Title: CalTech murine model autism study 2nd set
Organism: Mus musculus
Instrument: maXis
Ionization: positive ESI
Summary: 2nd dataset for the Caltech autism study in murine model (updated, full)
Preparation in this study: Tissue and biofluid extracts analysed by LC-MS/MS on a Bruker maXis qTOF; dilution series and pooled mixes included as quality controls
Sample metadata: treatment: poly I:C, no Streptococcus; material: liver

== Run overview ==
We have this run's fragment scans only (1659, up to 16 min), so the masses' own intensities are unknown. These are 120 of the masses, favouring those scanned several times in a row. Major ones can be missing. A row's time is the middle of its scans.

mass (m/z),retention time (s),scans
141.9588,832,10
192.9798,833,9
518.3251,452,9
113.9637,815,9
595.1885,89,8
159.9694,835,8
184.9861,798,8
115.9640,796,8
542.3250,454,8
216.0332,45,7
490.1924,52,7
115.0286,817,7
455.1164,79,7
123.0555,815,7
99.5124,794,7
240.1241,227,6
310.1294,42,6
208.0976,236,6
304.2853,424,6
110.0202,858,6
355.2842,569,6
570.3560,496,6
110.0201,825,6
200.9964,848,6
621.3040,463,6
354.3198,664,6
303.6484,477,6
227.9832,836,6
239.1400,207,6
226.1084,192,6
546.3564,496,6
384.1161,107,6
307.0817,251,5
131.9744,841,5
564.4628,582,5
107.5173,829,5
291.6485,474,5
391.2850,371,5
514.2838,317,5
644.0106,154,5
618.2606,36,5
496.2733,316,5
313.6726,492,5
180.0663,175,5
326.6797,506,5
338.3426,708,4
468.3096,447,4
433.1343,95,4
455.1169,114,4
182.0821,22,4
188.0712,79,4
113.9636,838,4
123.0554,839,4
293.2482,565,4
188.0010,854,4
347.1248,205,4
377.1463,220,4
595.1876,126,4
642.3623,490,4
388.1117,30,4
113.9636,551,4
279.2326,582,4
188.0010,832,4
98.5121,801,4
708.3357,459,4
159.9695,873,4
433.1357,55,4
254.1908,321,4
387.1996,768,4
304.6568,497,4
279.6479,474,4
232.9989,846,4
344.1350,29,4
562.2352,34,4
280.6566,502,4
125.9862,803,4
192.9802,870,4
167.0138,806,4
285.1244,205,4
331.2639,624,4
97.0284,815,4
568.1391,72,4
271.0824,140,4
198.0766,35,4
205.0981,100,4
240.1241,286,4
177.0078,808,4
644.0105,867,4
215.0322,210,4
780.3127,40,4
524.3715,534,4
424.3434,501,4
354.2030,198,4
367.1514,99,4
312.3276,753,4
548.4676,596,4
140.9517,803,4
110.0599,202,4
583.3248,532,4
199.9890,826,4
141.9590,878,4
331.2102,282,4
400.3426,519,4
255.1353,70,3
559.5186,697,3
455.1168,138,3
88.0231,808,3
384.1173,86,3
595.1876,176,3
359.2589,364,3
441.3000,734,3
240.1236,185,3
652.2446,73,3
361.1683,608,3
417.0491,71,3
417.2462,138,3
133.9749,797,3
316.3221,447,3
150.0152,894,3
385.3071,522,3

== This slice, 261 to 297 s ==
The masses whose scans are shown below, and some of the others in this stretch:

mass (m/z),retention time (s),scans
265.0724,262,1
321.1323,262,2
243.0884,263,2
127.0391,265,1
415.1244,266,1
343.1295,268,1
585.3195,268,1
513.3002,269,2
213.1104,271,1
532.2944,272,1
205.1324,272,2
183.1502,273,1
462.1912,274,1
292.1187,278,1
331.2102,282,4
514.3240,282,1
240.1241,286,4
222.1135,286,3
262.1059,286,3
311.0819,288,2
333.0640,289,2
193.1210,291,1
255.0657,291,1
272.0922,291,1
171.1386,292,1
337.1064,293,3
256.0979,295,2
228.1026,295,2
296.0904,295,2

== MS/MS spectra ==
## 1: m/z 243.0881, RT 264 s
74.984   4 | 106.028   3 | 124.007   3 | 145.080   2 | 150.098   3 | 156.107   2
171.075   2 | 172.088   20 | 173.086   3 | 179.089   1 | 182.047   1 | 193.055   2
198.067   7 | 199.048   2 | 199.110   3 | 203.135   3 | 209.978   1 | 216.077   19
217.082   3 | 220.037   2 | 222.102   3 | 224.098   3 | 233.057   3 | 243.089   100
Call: [M+H]+ of C12H10N4O2, probably lumichrome, Cc1cc2nc3[nH]c(=O)[nH]c(=O)c3nc2cc1C. Likely class: Pteridines and derivatives.
Annotated peaks: 172.088 C10H10N3+ loss of C2HNO2; 198.067 C11H8N3O+ loss of CH3NO; 216.077 C11H10N3O2+ loss of HCN; 243.089 precursor
Ranked candidates for C12H10N4O2 [M+H]+: lumichrome, Cc1cc2nc3[nH]c(=O)[nH]c(=O)c3nc2cc1C: 70%; 9,10-dimethylbenzo[g]pteridine-2,4-dione, Cc1cccc2nc3c(=O)[nH]c(=O)nc-3n(C)c12: 4%; other: 26%

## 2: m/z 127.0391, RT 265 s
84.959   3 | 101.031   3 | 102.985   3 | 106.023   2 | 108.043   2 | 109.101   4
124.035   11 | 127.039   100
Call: The ion is C6H7O3+.

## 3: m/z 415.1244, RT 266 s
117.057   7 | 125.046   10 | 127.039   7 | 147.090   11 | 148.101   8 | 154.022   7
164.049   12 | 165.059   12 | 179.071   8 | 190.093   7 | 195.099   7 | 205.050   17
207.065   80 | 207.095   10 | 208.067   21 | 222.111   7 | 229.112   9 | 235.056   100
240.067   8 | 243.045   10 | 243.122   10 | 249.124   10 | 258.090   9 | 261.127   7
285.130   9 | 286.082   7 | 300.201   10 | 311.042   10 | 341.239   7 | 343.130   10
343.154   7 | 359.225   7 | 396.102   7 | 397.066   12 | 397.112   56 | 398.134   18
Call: Ranked ion formulas (unconfirmed): C19H22ClF2N2O4+ 0.54. Top candidate: [M+H]+ of C19H21ClF2N2O4. Assuming C19H22ClF2N2O4+: assigned product ions: 397.112 C19H20ClF2N2O3+, 343.130 C18H22ClF2O2+, 311.042 C14H10ClF2N2O2+, 240.067 C11H11FNO4+, 222.111 C13H14F2N+, 207.065 C11H11O4+, 205.050 C11H9O4+, 195.099 C12H13F2+, 165.059 C6H11ClFN2+, 127.039 C6H7O3+. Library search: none.

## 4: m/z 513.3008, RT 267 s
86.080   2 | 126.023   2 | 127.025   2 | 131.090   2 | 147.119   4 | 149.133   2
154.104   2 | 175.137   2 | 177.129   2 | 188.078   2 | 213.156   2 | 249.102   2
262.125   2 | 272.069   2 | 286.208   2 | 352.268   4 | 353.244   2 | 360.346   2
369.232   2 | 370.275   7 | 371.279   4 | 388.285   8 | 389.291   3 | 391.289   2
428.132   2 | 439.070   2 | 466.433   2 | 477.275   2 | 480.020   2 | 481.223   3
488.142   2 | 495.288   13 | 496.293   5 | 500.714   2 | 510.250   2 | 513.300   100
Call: Neutral losses: H2O to 495.288. Low-mass fragments fit 149.133 C11H17+. No confident formula. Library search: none.

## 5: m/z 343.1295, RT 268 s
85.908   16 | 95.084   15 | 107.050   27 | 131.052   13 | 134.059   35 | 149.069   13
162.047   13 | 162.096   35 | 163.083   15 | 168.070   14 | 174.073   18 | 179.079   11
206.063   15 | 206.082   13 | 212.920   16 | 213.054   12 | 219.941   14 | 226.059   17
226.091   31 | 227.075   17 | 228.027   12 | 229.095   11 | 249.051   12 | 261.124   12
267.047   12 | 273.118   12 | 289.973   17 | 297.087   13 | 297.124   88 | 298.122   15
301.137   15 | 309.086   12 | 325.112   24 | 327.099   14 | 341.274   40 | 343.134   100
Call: Neutral losses: CH2O2 to 297.124, C2H6O to 297.087. No confident formula. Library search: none.

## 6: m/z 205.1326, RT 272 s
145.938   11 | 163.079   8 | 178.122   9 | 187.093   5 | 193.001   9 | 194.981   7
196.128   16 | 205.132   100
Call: Tentative composition C10H18N2NaO+. A better scan would help confirm this.

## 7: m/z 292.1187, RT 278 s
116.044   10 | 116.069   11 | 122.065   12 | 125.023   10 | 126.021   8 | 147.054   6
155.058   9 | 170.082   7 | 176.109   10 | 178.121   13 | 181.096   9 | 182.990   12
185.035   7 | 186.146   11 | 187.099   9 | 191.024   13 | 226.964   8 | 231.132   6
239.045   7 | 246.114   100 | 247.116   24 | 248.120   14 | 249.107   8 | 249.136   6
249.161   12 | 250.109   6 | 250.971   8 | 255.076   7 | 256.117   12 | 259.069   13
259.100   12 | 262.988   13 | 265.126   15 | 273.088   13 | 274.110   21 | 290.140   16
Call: C15H18NO5+; most likely C15H17NO5 as [M+H]+. No structure assigned.

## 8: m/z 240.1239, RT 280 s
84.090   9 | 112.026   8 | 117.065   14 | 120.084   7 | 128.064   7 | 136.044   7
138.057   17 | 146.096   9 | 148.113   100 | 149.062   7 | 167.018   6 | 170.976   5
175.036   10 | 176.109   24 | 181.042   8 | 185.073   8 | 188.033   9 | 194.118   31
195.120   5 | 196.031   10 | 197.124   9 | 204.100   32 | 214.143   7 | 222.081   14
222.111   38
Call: C12H18NO4+; most likely C12H17NO4 as [M+H]+. No structure assigned.
Annotated peaks: 146.096 C10H12N+ loss of C2H6O4; 148.113 C10H14N+ loss of C2H4O4; 176.109 C11H14NO+ loss of CH2O2 + H2O; 194.118 C11H16NO2+ loss of CH2O2; 222.111 C12H16NO3+ loss of H2O

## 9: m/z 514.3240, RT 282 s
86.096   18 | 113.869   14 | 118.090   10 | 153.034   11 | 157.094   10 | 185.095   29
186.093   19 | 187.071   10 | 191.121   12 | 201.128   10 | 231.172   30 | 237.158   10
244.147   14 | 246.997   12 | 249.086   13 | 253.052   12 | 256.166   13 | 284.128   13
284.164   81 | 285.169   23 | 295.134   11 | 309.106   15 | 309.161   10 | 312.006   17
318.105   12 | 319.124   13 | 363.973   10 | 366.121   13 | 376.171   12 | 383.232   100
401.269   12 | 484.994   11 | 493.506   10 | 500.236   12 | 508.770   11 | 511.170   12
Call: Tentative composition C24H44N5O7+.
Annotated peaks: 86.096 C5H12N+; 186.093 C12H12NO+; 187.071 C7H11N2O4+; 201.128 C14H17O+; 231.172 C11H23N2O3+; 256.166 C12H22N3O3+; 318.105 C10H16N5O7+ loss of C14H28; 319.124 C11H19N4O7+ loss of C13H25N

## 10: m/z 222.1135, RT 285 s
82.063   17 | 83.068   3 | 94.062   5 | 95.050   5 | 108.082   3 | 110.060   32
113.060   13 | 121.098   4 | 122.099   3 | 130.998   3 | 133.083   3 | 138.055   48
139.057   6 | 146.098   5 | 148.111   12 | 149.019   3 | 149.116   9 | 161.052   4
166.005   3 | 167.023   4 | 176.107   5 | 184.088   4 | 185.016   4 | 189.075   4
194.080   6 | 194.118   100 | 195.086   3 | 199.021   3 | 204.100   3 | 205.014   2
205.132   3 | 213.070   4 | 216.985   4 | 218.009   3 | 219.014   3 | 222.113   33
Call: Comes out with scan 8, and the two masses fit one molecule, C12H17NO4, as [M+H]+ there and [M+H-H2O]+ here. The ion is then C12H16NO3+.
Annotated peaks: 95.050 C6H7O+ loss of C6H9NO2; 110.060 C6H8NO+ loss of C6H8O2; 113.060 C6H9O2+ loss of C6H7NO; 138.055 C7H8NO2+ loss of C5H8O; 146.098 C10H12N+ loss of C2H4O3; 176.107 C11H14NO+ loss of CH2O2; 194.080 C10H12NO3+ loss of C2H4; 194.118 C11H16NO2+ loss of CO; 222.113 precursor

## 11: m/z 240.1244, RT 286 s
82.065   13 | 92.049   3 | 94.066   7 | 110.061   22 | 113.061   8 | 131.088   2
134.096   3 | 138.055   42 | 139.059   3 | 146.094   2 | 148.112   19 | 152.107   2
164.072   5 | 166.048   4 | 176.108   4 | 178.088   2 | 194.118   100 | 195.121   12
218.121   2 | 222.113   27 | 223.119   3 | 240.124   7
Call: C12H18NO4+; most likely C12H17NO4 as [M+H]+. No structure assigned.
Annotated peaks: 82.065 C5H8N+ loss of C7H10O4; 94.066 C6H8N+ loss of C6H10O4; 110.061 C6H8NO+ loss of C6H10O3; 113.061 C6H9O2+ loss of C6H9NO2; 138.055 C7H8NO2+ loss of C5H10O2; 148.112 C10H14N+ loss of C2H4O4; 164.072 C9H10NO2+ loss of C3H8O2; 176.108 C11H14NO+ loss of CH2O2 + H2O; 194.118 C11H16NO2+ loss of CH2O2; 222.113 C12H16NO3+ loss of H2O; 240.124 precursor

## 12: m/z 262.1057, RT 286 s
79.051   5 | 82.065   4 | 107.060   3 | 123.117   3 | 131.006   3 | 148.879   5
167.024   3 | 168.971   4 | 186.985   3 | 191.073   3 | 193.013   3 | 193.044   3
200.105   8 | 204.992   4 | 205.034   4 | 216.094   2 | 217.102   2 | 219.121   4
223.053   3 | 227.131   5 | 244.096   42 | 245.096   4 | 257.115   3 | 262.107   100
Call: Comes out with scan 8, and the two masses fit one molecule, C12H17NO4, as [M+H]+ there and [M+Na]+ here. That would make the ion C12H17NNaO4+.
Annotated peaks: 82.065 C5H8N+ loss of C7H9NaO4; 123.117 C9H15+ loss of C3H2NNaO4; 200.105 C11H15NNaO+ loss of CH2O3; 244.096 C12H15NNaO3+ loss of H2O; 262.107 precursor

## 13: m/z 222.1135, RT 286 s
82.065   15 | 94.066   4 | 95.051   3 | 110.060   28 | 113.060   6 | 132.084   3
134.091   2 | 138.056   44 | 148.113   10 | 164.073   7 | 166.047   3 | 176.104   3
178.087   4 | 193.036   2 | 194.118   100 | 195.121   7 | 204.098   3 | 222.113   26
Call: Appears at about the same time as scan 8, and the two masses fit one molecule, C12H17NO4, as [M+H]+ there and [M+H-H2O]+ here. That would make the ion C12H16NO3+.
Annotated peaks: 82.065 C5H8N+ loss of C7H8O3; 94.066 C6H8N+ loss of C6H8O3; 110.060 C6H8NO+ loss of C6H8O2; 113.060 C6H9O2+ loss of C6H7NO; 138.056 C7H8NO2+ loss of C5H8O; 148.113 C10H14N+ loss of C2H2O3; 178.087 C10H12NO2+ loss of C2H4O; 194.118 C11H16NO2+ loss of CO; 222.113 precursor

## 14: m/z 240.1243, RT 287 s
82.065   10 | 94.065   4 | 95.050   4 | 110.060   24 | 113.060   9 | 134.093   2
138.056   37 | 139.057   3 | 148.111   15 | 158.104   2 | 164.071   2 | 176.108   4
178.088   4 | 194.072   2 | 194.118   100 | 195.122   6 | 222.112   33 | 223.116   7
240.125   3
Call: C12H18NO4+; most likely C12H17NO4 as [M+H]+. No structure assigned.
Annotated peaks: 82.065 C5H8N+ loss of C7H10O4; 110.060 C6H8NO+ loss of C6H10O3; 113.060 C6H9O2+ loss of C6H9NO2; 138.056 C7H8NO2+ loss of C5H10O2; 148.111 C10H14N+ loss of C2H4O4; 176.108 C11H14NO+ loss of CH2O2 + H2O; 194.118 C11H16NO2+ loss of CH2O2; 222.112 C12H16NO3+ loss of H2O; 240.125 precursor

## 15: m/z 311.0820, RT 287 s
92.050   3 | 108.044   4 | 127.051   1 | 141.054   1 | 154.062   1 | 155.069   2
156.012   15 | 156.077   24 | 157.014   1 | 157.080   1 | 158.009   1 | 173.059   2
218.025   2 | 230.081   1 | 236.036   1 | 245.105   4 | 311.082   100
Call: C12H14N4O4S, seen as [M+H]+. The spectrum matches Sulfadimethoxine, COc1cc(NS(=O)(=O)c2ccc(N)cc2)nc(OC)n1 (MSI level 2). Could also be Sulfadoxine (COc1ncnc(NS(=O)(=O)c2ccc(N)cc2)c1OC). Compound class: Benzenoids > Benzene and substituted derivatives.
Annotated peaks: 92.050 C6H6N+; 108.044 C6H6NO+; 127.051 C5H7N2O2+ loss of C7H8N2O2S; 154.062 C6H8N3O2+ loss of C6H7NO2S; 156.012 C6H6NO2S+ loss of C6H9N3O2; 156.077 C6H10N3O2+ loss of C6H5NO2S; 218.025 C6H8N3O4S+ loss of C6H7N; 245.105 C12H13N4O2+ loss of H2O2S; 311.082 precursor

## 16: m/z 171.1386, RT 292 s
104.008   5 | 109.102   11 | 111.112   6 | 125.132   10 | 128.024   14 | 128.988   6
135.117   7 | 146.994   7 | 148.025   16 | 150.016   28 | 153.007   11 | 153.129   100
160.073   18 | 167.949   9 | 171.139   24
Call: C10H19O2+; most likely C10H18O2 as [M+H]+. No structure assigned.
Annotated peaks: 109.102 C8H13+ loss of C2H6O2; 125.132 C9H17+ loss of CH2O2; 135.117 C10H15+ loss of 2 H2O; 153.129 C10H17O+ loss of H2O; 171.139 precursor
Ranked candidates for C10H18O2 [M+H]+: delta-Decalactone, CCCCCC1CCCC(=O)O1: 13%; 3-hexenyl butyrate, CCC=CCCOC(=O)CCC: 6%; other: 81%

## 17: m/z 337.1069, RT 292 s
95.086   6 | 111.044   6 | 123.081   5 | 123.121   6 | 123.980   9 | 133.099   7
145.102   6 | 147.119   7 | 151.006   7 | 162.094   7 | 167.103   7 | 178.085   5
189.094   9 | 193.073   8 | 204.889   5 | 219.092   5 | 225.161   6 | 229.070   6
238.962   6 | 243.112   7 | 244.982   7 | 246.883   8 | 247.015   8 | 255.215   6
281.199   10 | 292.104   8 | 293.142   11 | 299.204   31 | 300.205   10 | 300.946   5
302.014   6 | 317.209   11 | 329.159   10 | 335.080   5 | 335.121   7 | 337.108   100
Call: Low-mass fragments fit 145.102 C11H13+, 123.081 C8H11O+, 95.086 C7H11+. No confident formula. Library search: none.

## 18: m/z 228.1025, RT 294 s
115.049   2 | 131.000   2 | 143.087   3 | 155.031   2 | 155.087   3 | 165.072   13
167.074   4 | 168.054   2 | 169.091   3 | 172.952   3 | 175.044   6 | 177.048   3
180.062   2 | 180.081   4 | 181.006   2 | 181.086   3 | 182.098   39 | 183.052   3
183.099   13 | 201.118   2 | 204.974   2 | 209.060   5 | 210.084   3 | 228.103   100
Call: C14H14NO2+; most likely C14H13NO2 as [M+H]+. No structure assigned.
Annotated peaks: 143.087 C11H11+ loss of C3H3NO2; 180.081 C13H10N+ loss of CH4O2; 182.098 C13H12N+ loss of CH2O2; 228.103 precursor

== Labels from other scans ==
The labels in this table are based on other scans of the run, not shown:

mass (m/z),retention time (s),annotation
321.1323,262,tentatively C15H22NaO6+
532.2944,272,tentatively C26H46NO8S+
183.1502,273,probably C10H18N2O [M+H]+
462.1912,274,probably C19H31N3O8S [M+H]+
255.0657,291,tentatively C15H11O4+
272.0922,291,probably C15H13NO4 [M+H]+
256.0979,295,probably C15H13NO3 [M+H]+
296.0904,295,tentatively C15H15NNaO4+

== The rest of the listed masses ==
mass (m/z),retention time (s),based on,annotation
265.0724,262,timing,probably [M+Na]+ of the molecule that gives 243.0884 (likely lumichrome)
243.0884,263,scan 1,"likely lumichrome, C12H10N4O2 [M+H]+"
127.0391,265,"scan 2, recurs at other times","probably C6H7O3+ (perhaps background, or a peak's tail)"
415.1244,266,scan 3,not assigned
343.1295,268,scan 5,not assigned
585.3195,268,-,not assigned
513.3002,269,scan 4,not assigned
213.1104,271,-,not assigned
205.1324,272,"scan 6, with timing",probably [M+Na]+ of the molecule that gives 183.1502 (C10H18N2O)
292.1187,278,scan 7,probably C15H17NO5 [M+H]+
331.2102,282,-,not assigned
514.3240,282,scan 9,tentatively C24H44N5O7+
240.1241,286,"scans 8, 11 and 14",probably C12H17NO4 [M+H]+
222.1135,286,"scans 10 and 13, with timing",probably [M+H-H2O]+ of the molecule that gives 240.1241 (C12H17NO4)
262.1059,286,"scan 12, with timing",probably [M+Na]+ of the molecule that gives 240.1241 (C12H17NO4)
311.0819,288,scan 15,"putatively Sulfadimethoxine or an isomer, C12H14N4O4S [M+H]+, often an added standard"
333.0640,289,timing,"probably [M+Na]+ of the molecule that gives 311.0819 (putatively Sulfadimethoxine or an isomer), often an added standard"
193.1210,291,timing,probably [M+Na]+ of the molecule that gives 171.1386 (C10H18O2)
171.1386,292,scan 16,probably C10H18O2 [M+H]+
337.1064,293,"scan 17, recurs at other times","not assigned (perhaps background, or a peak's tail)"
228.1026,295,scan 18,probably C14H13NO2 [M+H]+

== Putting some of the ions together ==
- At 263 s, 2 masses probably come from one molecule, likely lumichrome (C12H10N4O2): 243.0884 [M+H]+ and 265.0724 [M+Na]+.
- At 273 s, 2 masses probably come from one molecule, C10H18N2O: 183.1502 [M+H]+ and 205.1324 [M+Na]+.
- At 286 s, 3 masses probably come from one molecule, C12H17NO4: 240.1241 [M+H]+, 262.1059 [M+Na]+ and 222.1135 [M+H-H2O]+.
- At 288 s, 2 masses probably come from one molecule, putatively Sulfadimethoxine or an isomer (C12H14N4O4S), often an added standard: 311.0819 [M+H]+ and 333.0640 [M+Na]+.
- At 292 s, 2 masses probably come from one molecule, C10H18O2: 171.1386 [M+H]+ and 193.1210 [M+Na]+.